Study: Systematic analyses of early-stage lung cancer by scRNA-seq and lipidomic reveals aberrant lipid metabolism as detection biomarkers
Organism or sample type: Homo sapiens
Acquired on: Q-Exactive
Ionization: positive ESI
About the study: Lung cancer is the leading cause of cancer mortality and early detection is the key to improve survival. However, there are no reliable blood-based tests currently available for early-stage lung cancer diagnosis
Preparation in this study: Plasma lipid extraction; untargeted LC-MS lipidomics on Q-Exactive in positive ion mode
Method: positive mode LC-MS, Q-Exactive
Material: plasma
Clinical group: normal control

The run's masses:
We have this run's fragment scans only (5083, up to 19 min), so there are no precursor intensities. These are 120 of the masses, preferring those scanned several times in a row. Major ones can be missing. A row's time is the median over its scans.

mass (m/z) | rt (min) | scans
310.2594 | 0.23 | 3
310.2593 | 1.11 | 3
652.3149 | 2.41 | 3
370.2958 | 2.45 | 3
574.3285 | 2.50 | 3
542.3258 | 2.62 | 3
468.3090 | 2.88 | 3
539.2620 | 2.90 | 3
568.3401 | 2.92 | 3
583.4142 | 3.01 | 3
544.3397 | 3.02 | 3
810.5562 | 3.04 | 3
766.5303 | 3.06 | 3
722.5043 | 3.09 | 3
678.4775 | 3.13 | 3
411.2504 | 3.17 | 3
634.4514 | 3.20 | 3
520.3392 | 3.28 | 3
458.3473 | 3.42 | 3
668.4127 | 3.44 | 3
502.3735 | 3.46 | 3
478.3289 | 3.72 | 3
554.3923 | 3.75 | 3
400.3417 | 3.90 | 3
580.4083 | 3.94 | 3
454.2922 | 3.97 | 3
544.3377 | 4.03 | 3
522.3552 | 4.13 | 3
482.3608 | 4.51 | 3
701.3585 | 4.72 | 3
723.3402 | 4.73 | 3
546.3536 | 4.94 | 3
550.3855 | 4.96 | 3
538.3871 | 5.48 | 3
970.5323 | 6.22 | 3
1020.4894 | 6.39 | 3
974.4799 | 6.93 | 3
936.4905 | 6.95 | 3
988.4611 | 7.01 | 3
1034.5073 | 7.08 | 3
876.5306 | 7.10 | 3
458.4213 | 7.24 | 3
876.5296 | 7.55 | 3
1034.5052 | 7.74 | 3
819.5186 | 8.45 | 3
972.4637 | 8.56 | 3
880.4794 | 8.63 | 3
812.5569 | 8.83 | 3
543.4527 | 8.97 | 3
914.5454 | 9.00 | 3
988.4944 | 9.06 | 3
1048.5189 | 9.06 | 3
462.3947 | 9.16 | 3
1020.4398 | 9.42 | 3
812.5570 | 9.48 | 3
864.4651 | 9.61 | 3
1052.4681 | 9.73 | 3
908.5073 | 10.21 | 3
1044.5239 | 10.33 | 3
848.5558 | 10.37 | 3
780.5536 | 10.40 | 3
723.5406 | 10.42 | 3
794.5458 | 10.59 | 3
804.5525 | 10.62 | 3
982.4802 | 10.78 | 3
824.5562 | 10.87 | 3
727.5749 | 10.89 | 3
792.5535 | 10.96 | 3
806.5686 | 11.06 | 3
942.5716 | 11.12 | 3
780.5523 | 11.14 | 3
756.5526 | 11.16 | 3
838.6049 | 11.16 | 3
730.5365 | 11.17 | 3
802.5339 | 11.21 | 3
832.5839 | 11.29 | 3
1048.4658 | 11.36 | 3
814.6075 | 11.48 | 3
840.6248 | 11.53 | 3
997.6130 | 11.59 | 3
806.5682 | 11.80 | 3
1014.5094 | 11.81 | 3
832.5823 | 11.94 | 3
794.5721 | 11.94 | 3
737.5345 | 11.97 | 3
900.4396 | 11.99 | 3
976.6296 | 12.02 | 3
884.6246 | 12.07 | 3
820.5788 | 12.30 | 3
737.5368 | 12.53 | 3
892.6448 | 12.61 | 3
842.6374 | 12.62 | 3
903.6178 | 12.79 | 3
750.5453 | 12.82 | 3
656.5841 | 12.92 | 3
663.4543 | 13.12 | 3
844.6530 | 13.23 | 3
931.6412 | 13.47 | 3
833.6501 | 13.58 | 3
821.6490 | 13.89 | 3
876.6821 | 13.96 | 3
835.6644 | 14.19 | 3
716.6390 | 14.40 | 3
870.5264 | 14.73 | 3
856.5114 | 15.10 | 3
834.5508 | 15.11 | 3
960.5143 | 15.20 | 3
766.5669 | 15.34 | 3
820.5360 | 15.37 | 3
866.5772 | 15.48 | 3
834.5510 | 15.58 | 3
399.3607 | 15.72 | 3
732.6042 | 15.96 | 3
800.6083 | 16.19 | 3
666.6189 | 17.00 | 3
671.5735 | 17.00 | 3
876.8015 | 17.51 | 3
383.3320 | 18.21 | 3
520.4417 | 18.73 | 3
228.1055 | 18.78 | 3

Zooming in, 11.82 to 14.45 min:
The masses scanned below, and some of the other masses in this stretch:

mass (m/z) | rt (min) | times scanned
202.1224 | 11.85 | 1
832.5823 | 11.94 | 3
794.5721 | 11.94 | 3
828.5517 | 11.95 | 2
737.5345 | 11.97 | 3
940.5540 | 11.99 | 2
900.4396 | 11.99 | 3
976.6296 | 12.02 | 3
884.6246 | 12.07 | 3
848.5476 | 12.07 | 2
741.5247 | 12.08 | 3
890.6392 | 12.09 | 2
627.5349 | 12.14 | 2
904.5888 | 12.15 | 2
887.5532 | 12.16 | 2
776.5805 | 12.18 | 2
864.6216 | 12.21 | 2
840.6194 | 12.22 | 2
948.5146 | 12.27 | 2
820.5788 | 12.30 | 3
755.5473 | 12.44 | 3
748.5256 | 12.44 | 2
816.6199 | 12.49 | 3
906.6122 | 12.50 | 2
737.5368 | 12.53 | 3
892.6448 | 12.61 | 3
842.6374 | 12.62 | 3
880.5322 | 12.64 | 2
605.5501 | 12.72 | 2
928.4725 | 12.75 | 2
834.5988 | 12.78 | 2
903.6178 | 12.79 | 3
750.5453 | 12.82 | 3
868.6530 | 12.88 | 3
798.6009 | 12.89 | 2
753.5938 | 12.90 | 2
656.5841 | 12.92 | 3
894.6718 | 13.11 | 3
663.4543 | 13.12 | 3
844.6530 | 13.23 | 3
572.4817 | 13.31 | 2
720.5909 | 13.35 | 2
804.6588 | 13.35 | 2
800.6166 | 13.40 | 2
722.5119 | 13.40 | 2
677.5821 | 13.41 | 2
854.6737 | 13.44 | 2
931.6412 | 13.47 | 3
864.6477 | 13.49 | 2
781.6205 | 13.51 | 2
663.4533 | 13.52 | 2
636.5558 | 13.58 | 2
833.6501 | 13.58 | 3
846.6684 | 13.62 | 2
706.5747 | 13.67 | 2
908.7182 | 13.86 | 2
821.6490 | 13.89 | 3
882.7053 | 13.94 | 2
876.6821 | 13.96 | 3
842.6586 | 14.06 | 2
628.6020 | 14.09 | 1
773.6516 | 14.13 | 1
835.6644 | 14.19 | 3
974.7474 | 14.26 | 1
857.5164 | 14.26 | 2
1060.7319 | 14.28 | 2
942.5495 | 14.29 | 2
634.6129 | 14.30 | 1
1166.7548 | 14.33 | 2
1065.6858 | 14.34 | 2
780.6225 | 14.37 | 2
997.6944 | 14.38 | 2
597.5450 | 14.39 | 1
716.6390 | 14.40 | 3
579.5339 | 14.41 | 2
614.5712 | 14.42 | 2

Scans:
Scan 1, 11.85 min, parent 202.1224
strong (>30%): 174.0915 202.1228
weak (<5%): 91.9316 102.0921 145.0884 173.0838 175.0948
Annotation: [M+H]+ of C13H15NO; best candidate, uncertain: 6-ethoxy-2,4-dimethylquinoline, CCOc1ccc2nc(C)cc(C)c2c1.
Annotated peaks:
  m/z 174.0915 C11H12NO+
  m/z 202.1228 C13H16NO+ precursor
Ranked candidates for C13H15NO [M+H]+:
  6-ethoxy-2,4-dimethylquinoline, CCOc1ccc2nc(C)cc(C)c2c1: 66%
  other: 34%

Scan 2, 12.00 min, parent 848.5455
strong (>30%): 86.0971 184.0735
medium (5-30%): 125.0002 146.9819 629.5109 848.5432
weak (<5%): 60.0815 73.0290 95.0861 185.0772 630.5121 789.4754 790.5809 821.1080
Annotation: Ion formula probably C45H80NNaO10P+. Another ion of the same compound would help confirm this.
Annotated peaks:
  m/z 86.0971 C5H12N+
  m/z 146.9819 C2H5NaO4P+
  m/z 789.4754 C42H71NaO10P+
  m/z 848.5432 C45H80NNaO10P+ precursor

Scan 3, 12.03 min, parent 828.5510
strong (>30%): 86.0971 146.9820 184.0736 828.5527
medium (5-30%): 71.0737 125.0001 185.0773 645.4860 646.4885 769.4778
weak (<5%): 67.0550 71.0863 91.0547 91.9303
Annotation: Ion formula probably C46H80NNaO8P+. Class: Glycerophospholipids.
Annotated peaks:
  m/z 71.0863 C5H11+
  m/z 86.0971 C5H12N+
  m/z 91.0547 C7H7+
  m/z 146.9820 C2H5NaO4P+
  m/z 769.4778 C43H71NaO8P+
  m/z 828.5527 C46H80NNaO8P+ precursor

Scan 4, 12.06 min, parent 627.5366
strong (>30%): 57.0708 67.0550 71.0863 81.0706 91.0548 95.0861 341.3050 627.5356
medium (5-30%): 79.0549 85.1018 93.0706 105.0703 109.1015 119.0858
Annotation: Ion formula probably C41H71O4+.
Annotated peaks:
  m/z 57.0708 C4H9+
  m/z 67.0550 C5H7+
  m/z 71.0863 C5H11+
  m/z 79.0549 C6H7+
  m/z 81.0706 C6H9+
  m/z 85.1018 C6H13+
  m/z 91.0548 C7H7+
  m/z 93.0706 C7H9+
  m/z 95.0861 C7H11+
  m/z 105.0703 C8H9+
  m/z 109.1015 C8H13+
  m/z 119.0858 C9H11+
  m/z 341.3050 C21H41O3+
  m/z 627.5356 C41H71O4+ precursor

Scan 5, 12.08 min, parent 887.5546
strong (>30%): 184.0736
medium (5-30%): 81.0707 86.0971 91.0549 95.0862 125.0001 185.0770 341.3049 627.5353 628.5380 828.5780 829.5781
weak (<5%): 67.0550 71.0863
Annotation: Fragments with one fitting formula: 95.0862 C7H11+, 91.0549 C7H7+, 86.0971 C5H12N+, 81.0707 C6H9+. Formula: undetermined. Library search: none.

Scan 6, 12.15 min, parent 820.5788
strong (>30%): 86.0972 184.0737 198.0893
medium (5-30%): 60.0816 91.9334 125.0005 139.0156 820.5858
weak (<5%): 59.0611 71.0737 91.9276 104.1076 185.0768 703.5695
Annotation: Ion formula probably C47H83NO8P+.
Annotated peaks:
  m/z 60.0816 C3H10N+
  m/z 86.0972 C5H12N+
  m/z 125.0005 C2H6O4P+
  m/z 139.0156 C3H8O4P+
  m/z 198.0893 C6H17NO4P+
  m/z 820.5858 C47H83NO8P+ precursor

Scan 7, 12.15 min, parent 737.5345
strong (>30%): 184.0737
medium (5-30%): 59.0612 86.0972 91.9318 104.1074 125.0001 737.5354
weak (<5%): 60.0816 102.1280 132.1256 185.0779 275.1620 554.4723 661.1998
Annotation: Fragments with one fitting formula: 104.1074 C5H14NO+, 86.0972 C5H12N+, 59.0612 C2H7N2+. Formula: undetermined. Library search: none.

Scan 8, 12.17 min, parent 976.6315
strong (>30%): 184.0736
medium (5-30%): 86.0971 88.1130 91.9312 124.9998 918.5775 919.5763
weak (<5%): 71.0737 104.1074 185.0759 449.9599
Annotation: Fragments with one fitting formula: 88.1130 C5H14N+, 86.0971 C5H12N+. Formula: undetermined. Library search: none.

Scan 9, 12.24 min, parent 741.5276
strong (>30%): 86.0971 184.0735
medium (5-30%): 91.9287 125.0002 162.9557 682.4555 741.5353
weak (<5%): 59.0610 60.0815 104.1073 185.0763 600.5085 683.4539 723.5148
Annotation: Ion formula probably C41H75NO8P+. The selected precursor is its M+1 isotope peak.

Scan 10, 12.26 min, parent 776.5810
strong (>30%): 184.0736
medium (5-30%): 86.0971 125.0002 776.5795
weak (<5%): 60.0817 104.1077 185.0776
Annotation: C42H83NO9P+; most likely C42H82NO9P as [M+H]+. No structure assigned. Class: Glycerophospholipids.
Annotated peaks:
  m/z 60.0817 C3H10N+
  m/z 86.0971 C5H12N+
  m/z 125.0002 C2H6O4P+
  m/z 776.5795 C42H83NO9P+ precursor

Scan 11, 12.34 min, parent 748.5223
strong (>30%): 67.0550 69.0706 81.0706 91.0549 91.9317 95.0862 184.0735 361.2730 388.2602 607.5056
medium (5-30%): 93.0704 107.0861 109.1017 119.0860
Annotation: Ion formula probably C43H75NO7P+. Class: Glycerophospholipids. A better scan would help confirm this.
Annotated peaks:
  m/z 67.0550 C5H7+
  m/z 69.0706 C5H9+
  m/z 81.0706 C6H9+
  m/z 91.0549 C7H7+
  m/z 93.0704 C7H9+
  m/z 95.0862 C7H11+
  m/z 107.0861 C8H11+
  m/z 109.1017 C8H13+
  m/z 119.0860 C9H11+
  m/z 361.2730 C23H37O3+
  m/z 388.2602 C20H39NO4P+

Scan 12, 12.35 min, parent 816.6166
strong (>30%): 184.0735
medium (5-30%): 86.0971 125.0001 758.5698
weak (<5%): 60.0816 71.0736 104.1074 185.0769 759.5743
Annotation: Ion formula probably C45H87NO9P+.
Annotated peaks:
  m/z 86.0971 C5H12N+
  m/z 125.0001 C2H6O4P+
  m/z 758.5698 C42H81NO8P+

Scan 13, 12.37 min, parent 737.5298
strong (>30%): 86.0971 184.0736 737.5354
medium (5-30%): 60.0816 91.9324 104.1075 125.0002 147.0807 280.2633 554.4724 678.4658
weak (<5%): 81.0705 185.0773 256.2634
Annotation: Fragments with one fitting formula: 104.1075 C5H14NO+, 86.0971 C5H12N+, 60.0816 C3H10N+. Often a marker: 104.1075 (choline); isomers are possible. Formula: undetermined. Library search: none.

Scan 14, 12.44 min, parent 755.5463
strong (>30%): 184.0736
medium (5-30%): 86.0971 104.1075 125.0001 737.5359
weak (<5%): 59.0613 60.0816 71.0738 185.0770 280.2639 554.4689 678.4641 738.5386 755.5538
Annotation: Precursor loses H2O to 737.5359. Fragments with one fitting formula: 104.1075 C5H14NO+, 86.0971 C5H12N+. Formula: undetermined. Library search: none.

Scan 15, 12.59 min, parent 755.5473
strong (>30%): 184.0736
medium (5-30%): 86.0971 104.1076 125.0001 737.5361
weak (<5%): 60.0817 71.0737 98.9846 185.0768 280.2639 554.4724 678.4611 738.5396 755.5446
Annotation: Fragments with one fitting formula: 104.1076 C5H14NO+, 86.0971 C5H12N+. Formula: undetermined. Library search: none.

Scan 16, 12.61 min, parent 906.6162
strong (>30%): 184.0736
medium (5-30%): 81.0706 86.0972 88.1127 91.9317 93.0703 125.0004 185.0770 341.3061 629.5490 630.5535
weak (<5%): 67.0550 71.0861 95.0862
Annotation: Fragments with one fitting formula: 93.0703 C7H9+, 88.1127 C5H14N+, 86.0972 C5H12N+, 81.0706 C6H9+. Formula: undetermined. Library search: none.

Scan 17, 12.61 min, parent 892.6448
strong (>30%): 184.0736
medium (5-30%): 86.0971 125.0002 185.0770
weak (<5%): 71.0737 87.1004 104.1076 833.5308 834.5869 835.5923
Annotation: Ion formula probably C51H91NO9P+.
Annotated peaks:
  m/z 86.0971 C5H12N+
  m/z 125.0002 C2H6O4P+

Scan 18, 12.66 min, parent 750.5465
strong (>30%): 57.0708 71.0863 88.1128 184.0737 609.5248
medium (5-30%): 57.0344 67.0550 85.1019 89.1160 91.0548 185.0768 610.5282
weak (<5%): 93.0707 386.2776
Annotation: Fragments with one fitting formula: 91.0548 C7H7+, 88.1128 C5H14N+, 85.1019 C6H13+, 71.0863 C5H11+, 67.0550 C5H7+, 57.0708 C4H9+, 57.0344 C3H5O+. Ranked ion formulas (unconfirmed): C43H77NO7P+, score 0.22. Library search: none.

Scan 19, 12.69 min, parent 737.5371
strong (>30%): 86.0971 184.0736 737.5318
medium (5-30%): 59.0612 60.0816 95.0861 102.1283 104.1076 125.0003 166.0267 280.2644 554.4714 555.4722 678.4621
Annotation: Fragments with one fitting formula: 104.1076 C5H14NO+, 102.1283 C6H16N+, 95.0861 C7H11+, 86.0971 C5H12N+, 60.0816 C3H10N+, 59.0612 C2H7N2+. Often a marker: 104.1076 (choline); isomers are possible. Formula: undetermined. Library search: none.

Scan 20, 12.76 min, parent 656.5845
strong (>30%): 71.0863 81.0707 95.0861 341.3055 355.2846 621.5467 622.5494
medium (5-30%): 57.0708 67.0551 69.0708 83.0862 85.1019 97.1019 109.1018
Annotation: Ion formula probably C39H78NO6+.
Annotated peaks:
  m/z 57.0708 C4H9+
  m/z 67.0551 C5H7+
  m/z 69.0708 C5H9+
  m/z 71.0863 C5H11+
  m/z 81.0707 C6H9+
  m/z 83.0862 C6H11+
  m/z 85.1019 C6H13+
  m/z 95.0861 C7H11+
  m/z 97.1019 C7H13+
  m/z 109.1018 C8H13+
  m/z 341.3055 C21H41O3+
  m/z 355.2846 C21H39O4+
  m/z 621.5467 C39H73O5+

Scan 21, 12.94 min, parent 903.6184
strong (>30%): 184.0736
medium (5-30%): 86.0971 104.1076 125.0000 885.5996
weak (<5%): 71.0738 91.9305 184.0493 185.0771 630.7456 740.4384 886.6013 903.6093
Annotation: Fragments with one fitting formula: 104.1076 C5H14NO+, 86.0971 C5H12N+. Formula: undetermined. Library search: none.

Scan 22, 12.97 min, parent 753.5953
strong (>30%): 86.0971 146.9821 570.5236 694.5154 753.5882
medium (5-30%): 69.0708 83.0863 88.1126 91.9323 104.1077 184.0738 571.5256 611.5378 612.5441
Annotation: Likely the lipid SM 36:1;O2 (C41H83N2O6P, [M+Na]+).
Annotated peaks:
  m/z 69.0708 C5H9+
  m/z 83.0863 C6H11+
  m/z 86.0971 C5H12N+
  m/z 88.1126 C5H14N+
  m/z 104.1077 C5H14NO+
  m/z 612.5441 C35H76NNaO3P+
  m/z 694.5154 C38H74NNaO6P+
  m/z 753.5882 C41H83N2NaO6P+ precursor

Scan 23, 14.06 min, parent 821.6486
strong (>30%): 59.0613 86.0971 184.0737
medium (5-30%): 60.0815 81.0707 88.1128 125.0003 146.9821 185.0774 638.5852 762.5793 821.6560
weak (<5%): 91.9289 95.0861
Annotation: The ion is C46H91N2NaO6P+. Class: Sphingolipids.
Annotated peaks:
  m/z 59.0613 C2H7N2+
  m/z 60.0815 C3H10N+
  m/z 81.0707 C6H9+
  m/z 86.0971 C5H12N+
  m/z 88.1128 C5H14N+
  m/z 95.0861 C7H11+
  m/z 762.5793 C43H82NNaO6P+
  m/z 821.6560 C46H91N2NaO6P+ precursor

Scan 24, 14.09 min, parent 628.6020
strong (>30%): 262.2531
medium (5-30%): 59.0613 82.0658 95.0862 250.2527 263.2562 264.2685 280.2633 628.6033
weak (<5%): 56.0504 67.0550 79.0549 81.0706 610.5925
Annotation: The ion is C42H78NO2+.
Annotated peaks:
  m/z 67.0550 C5H7+
  m/z 81.0706 C6H9+
  m/z 82.0658 C5H8N+
  m/z 95.0862 C7H11+
  m/z 250.2527 C17H32N+
  m/z 262.2531 C18H32N+
  m/z 264.2685 C18H34N+
  m/z 280.2633 C18H34NO+
  m/z 610.5925 C42H76NO+
  m/z 628.6033 C42H78NO2+ precursor

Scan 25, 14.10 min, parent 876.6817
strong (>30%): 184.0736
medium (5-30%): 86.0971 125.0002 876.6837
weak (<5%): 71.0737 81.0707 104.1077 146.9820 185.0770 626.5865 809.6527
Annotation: Level 3: PC O-44:6 | C52H94NO7P | [M+H]+.
Annotated peaks:
  m/z 86.0971 C5H12N+
  m/z 125.0002 C2H6O4P+
  m/z 876.6837 C52H95NO7P+ precursor

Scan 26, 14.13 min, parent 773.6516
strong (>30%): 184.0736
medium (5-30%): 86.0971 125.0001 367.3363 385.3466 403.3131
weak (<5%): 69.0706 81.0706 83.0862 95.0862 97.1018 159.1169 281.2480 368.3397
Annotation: SM 39:1;O2, C44H89N2O6P, [M+H]+; sphingomyelin by its class-specific fragments.
Annotated peaks:
  m/z 86.0971 C5H12N+
  m/z 95.0862 C7H11+

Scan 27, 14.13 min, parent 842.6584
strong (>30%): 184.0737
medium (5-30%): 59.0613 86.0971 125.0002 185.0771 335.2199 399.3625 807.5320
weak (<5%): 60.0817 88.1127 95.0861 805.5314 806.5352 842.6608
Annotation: Fragments are those of a phosphatidylcholine. Mass fits PC 40:2, C48H92NO8P, as [M+H]+.
Annotated peaks:
  m/z 86.0971 C5H12N+
  m/z 125.0002 C2H6O4P+
  m/z 399.3625 C28H47O+
  m/z 842.6608 C48H93NO8P+ precursor

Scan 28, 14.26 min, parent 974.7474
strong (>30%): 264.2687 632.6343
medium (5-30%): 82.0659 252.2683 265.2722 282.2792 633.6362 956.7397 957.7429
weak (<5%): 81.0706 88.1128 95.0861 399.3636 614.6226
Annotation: C54H104NO13+; most likely C54H103NO13 as [M+H]+. No structure assigned. Class: Sphingolipids.
Annotated peaks:
  m/z 82.0659 C5H8N+
  m/z 95.0861 C7H11+
  m/z 252.2683 C17H34N+
  m/z 264.2687 C18H34N+
  m/z 282.2792 C18H36NO+
  m/z 399.3636 C28H47O+
  m/z 614.6226 C42H80NO+
  m/z 632.6343 C42H82NO2+
  m/z 956.7397 C54H102NO12+

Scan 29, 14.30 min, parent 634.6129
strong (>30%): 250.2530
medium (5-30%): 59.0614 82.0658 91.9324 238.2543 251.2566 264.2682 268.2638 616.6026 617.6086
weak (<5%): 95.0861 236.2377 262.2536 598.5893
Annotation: C41H80NO3+; most likely C41H79NO3 as [M+H]+. No structure assigned. Class: Sphingolipids.
Annotated peaks:
  m/z 82.0658 C5H8N+
  m/z 95.0861 C7H11+
  m/z 238.2543 C16H32N+
  m/z 250.2530 C17H32N+
  m/z 262.2536 C18H32N+
  m/z 264.2682 C18H34N+
  m/z 268.2638 C17H34NO+
  m/z 616.6026 C41H78NO2+

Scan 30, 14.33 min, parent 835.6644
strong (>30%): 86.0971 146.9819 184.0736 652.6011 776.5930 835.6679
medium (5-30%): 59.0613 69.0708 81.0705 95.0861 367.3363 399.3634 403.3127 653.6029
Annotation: The ion is C47H93N2NaO6P+. Class: Sphingolipids.
Annotated peaks:
  m/z 59.0613 C2H7N2+
  m/z 69.0708 C5H9+
  m/z 81.0705 C6H9+
  m/z 86.0971 C5H12N+
  m/z 95.0861 C7H11+
  m/z 776.5930 C44H84NNaO6P+
  m/z 835.6679 C47H93N2NaO6P+ precursor

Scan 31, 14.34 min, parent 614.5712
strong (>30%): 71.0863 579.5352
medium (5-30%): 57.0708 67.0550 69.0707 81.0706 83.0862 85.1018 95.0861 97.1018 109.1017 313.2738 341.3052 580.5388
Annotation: Fragments are those of a diacylglycerol. Mass fits DG 16:0_18:0, C37H72O5, as [M+NH4]+.
Annotated peaks:
  m/z 57.0708 C4H9+
  m/z 67.0550 C5H7+
  m/z 69.0707 C5H9+
  m/z 71.0863 C5H11+
  m/z 81.0706 C6H9+
  m/z 83.0862 C6H11+
  m/z 85.1018 C6H13+
  m/z 95.0861 C7H11+
  m/z 97.1018 C7H13+
  m/z 109.1017 C8H13+
  m/z 313.2738 C19H37O3+
  m/z 341.3052 C21H41O3+
  m/z 579.5352 C37H71O4+

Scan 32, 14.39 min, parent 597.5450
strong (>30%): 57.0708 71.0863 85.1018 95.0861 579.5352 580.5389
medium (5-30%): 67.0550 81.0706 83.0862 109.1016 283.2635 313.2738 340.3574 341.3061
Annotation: Elutes with scan 31, and the two masses fit one molecule, C37H72O5, as [M+NH4]+ there and [M+H]+ here. The ion is then C37H73O5+.
Annotated peaks:
  m/z 57.0708 C4H9+
  m/z 67.0550 C5H7+
  m/z 71.0863 C5H11+
  m/z 81.0706 C6H9+
  m/z 83.0862 C6H11+
  m/z 85.1018 C6H13+
  m/z 95.0861 C7H11+
  m/z 109.1016 C8H13+
  m/z 283.2635 C18H35O2+
  m/z 313.2738 C19H37O3+
  m/z 341.3061 C21H41O3+
  m/z 579.5352 C37H71O4+

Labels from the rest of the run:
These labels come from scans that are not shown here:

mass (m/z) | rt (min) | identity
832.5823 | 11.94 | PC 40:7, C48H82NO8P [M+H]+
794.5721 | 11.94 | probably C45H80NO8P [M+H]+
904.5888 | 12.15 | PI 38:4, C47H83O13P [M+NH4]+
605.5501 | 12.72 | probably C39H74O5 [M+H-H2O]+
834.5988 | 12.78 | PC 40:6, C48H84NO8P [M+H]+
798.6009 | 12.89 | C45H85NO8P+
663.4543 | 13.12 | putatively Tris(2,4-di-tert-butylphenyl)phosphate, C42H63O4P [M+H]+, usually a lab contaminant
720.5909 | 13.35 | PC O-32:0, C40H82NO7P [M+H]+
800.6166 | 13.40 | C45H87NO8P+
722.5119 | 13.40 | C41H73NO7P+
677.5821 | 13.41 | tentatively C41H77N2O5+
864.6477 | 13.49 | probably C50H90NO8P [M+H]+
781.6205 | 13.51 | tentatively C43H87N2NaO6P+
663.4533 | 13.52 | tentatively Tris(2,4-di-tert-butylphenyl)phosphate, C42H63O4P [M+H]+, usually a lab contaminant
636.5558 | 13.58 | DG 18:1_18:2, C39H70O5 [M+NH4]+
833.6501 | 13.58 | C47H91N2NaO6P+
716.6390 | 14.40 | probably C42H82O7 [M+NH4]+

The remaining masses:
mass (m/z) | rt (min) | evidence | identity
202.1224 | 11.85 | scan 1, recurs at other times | tentatively 6-ethoxy-2,4-dimethylquinoline, C13H15NO [M+H]+ (perhaps background, or a peak's tail)
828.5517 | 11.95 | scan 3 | tentatively C46H80NNaO8P+
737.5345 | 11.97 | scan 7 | unknown
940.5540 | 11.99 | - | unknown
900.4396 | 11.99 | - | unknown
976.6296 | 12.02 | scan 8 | unknown
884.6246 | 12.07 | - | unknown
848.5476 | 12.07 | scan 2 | tentatively C45H80NNaO10P+
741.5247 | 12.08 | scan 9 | perhaps an isotope peak of C41H75NO8P+
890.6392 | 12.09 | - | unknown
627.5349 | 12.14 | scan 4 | tentatively C41H71O4+
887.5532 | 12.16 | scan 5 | unknown
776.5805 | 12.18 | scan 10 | probably C42H82NO9P [M+H]+
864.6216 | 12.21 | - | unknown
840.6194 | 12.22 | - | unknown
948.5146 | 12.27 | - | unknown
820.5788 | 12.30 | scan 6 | tentatively C47H83NO8P+
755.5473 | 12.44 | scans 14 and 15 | unknown
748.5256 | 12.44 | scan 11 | tentatively C43H75NO7P+
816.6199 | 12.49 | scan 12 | tentatively C45H87NO9P+
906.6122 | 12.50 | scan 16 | unknown
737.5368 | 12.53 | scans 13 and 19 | unknown
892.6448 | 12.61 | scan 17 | tentatively C51H91NO9P+
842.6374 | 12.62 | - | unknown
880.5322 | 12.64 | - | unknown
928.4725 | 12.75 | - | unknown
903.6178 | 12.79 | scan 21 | unknown
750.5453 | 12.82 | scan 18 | unknown
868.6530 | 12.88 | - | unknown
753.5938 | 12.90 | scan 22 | likely SM 36:1;O2, C41H83N2O6P [M+Na]+
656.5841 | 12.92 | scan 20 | tentatively C39H78NO6+
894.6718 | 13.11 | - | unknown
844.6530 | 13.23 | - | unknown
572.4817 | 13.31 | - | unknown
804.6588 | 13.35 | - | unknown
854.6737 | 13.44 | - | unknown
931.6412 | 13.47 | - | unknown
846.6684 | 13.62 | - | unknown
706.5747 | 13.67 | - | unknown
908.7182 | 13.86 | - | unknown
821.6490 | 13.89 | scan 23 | C46H91N2NaO6P+
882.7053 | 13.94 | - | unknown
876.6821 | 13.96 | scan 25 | PC O-44:6, C52H94NO7P [M+H]+
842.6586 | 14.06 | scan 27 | PC 40:2, C48H92NO8P [M+H]+
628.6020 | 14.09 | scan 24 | C42H78NO2+
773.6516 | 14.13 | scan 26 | SM 39:1;O2, C44H89N2O6P [M+H]+
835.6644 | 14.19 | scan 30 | C47H93N2NaO6P+
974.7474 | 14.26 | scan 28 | probably C54H103NO13 [M+H]+
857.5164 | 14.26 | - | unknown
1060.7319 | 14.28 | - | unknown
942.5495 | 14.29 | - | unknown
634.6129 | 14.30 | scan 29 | probably C41H79NO3 [M+H]+
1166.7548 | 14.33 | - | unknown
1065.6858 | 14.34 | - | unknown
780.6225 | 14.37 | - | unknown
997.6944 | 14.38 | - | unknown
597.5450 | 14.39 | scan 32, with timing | probably [M+H]+ of the molecule that gives 614.5712 (DG 16:0_18:0)
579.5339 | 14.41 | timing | probably [M+H-H2O]+ of the molecule that gives 614.5712 (DG 16:0_18:0)
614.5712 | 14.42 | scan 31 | DG 16:0_18:0, C37H72O5 [M+NH4]+

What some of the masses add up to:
- At 14.42 min, 3 masses probably come from one molecule, DG 16:0_18:0 (C37H72O5): 614.5712 [M+NH4]+, 597.5450 [M+H]+ and 579.5339 [M+H-H2O]+.